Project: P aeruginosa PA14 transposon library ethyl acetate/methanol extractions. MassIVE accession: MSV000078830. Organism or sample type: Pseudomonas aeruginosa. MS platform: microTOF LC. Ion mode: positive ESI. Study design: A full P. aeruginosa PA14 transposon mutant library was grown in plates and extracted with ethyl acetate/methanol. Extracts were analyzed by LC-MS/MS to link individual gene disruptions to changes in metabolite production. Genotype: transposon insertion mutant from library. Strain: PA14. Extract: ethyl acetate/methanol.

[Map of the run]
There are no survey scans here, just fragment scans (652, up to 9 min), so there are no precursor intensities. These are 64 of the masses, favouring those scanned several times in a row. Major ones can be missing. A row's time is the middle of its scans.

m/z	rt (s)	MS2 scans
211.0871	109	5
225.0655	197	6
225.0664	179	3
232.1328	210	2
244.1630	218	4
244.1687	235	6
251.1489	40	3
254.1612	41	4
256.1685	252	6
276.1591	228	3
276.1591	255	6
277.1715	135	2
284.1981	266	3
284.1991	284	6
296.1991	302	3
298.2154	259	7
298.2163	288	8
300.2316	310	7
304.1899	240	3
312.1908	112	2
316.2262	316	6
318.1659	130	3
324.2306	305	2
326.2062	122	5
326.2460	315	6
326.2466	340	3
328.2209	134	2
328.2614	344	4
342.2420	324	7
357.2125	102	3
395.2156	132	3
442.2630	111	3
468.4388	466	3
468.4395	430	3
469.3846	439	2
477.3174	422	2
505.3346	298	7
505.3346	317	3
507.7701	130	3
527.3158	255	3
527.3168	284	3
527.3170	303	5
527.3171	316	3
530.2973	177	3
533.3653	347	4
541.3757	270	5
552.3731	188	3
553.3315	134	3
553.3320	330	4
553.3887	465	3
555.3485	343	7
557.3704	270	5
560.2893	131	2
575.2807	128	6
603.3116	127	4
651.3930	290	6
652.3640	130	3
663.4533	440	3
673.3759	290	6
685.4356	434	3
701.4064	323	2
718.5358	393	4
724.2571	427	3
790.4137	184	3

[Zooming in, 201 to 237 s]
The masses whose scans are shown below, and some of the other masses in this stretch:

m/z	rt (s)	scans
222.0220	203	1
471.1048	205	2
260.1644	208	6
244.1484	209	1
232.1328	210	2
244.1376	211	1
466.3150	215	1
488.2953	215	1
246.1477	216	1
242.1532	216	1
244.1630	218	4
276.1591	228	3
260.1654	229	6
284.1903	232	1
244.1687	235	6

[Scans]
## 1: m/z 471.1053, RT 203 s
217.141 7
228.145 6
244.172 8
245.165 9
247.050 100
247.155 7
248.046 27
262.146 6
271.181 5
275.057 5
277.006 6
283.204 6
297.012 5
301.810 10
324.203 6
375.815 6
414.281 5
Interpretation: The ion is C26H16N4NaO4+. A better scan would help confirm this.

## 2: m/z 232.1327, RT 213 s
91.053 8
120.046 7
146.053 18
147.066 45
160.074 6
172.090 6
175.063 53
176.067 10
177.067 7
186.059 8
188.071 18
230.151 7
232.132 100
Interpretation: C14H18NO2+; most likely C14H17NO2 as [M+H]+. No structure assigned.
Structure candidates for C14H17NO2 [M+H]+, most likely first:
  3-hydroxy-2-pentyl-1H-quinolin-4-one, CCCCCc1nc2ccccc2c(O)c1O (in silico): 13%
  none of these: 87%
Fragment ions:
  m/z 232.132 C14H18NO2+ precursor
  m/z 188.071 C11H10NO2+ loss of C3H8
  m/z 160.074 C10H10NO+ loss of C4H8O
  m/z 120.046 C7H6NO+ loss of C7H12O
  m/z 91.053 C7H7+ loss of C7H11NO2

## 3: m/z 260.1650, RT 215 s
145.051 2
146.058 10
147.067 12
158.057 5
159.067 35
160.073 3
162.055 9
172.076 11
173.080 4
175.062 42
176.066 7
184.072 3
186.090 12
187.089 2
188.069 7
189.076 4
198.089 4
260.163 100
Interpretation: Reads as calcium adduct ion (CaC15H26N+).

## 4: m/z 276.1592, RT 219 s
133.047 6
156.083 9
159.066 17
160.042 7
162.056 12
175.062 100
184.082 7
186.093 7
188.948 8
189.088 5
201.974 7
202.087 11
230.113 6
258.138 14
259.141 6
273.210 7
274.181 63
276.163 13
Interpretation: Ion formula probably C16H22NO3+.
Structure candidates, most likely first:
  2-heptyl-1,3-dihydroxyquinolin-4-one, CCCCCCCc1c(O)c(=O)c2ccccc2n1O as [M+H]+: 9%
  3-hydroxy-2-(7-hydroxyheptyl)-1H-quinolin-4-one, OCCCCCCCc1nc2ccccc2c(O)c1O as [M+H]+ (in silico): 8%
  1-hydroxy-2-(7-hydroxyheptyl)quinolin-1-ium-4-ol, OCCCCCCCc1cc(O)c2ccccc2[n+]1O as [M+H]+: 4%
  none of these: 79%
Fragment ions:
  m/z 202.087 C12H12NO2+ loss of C4H10O
  m/z 186.093 C12H12NO+ loss of C4H10O2
  m/z 162.056 C9H8NO2+ loss of C7H14O

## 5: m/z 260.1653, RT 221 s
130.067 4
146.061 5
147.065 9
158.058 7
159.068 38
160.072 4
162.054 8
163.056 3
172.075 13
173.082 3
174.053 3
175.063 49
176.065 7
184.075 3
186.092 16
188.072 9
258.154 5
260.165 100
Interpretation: Reads as calcium adduct ion (CaC15H26N+).

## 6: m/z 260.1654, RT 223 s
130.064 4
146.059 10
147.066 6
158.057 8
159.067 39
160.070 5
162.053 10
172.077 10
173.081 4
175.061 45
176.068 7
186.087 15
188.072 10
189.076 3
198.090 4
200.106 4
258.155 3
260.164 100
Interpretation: Reads as calcium adduct ion (CaC15H26N+).

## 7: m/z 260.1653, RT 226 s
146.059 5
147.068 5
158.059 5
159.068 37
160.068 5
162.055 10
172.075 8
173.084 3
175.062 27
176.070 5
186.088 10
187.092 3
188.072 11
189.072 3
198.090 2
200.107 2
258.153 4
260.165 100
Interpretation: Reads as calcium adduct ion (CaC15H26N+).

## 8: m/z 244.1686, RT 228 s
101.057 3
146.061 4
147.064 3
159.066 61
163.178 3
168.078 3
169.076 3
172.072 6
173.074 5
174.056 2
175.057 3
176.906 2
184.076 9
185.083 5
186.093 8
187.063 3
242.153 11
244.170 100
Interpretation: C16H22NO+; most likely C16H21NO as [M+H]+. No structure assigned. Class: Quinolines and derivatives.
Structure candidates for C16H21NO [M+H]+, most likely first:
  HHQ, CCCCCCCc1cc(=O)c2ccccc2[nH]1: 43%
  2-(5-methylhexyl)-1H-quinolin-4-one, CC(C)CCCCc1cc(=O)c2ccccc2[nH]1: 10%
  none of these: 47%
Fragment ions:
  m/z 244.170 C16H22NO+ precursor
  m/z 186.093 C12H12NO+ loss of C4H10
  m/z 146.061 C9H8NO+ loss of C7H14

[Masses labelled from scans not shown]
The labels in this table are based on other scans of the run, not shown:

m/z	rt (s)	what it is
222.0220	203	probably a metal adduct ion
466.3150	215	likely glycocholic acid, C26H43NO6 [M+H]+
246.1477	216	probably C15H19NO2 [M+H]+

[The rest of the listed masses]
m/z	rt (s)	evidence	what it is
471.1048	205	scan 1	probably C26H16N4NaO4+
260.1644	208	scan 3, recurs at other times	probably a calcium adduct ion (perhaps background, or a peak's tail)
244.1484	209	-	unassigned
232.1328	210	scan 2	probably C14H17NO2 [M+H]+
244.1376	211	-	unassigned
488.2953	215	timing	probably [M+Na]+ of the molecule that gives 466.3150 (likely glycocholic acid)
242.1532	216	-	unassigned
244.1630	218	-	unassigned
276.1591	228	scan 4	tentatively C16H22NO3+
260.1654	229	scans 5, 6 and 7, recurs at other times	probably a calcium adduct ion (perhaps background, or a peak's tail)
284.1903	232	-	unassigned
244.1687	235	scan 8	probably C16H21NO [M+H]+

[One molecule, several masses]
- At 215 s, 2 masses probably come from one molecule, likely glycocholic acid (C26H43NO6): 466.3150 [M+H]+ and 488.2953 [M+Na]+.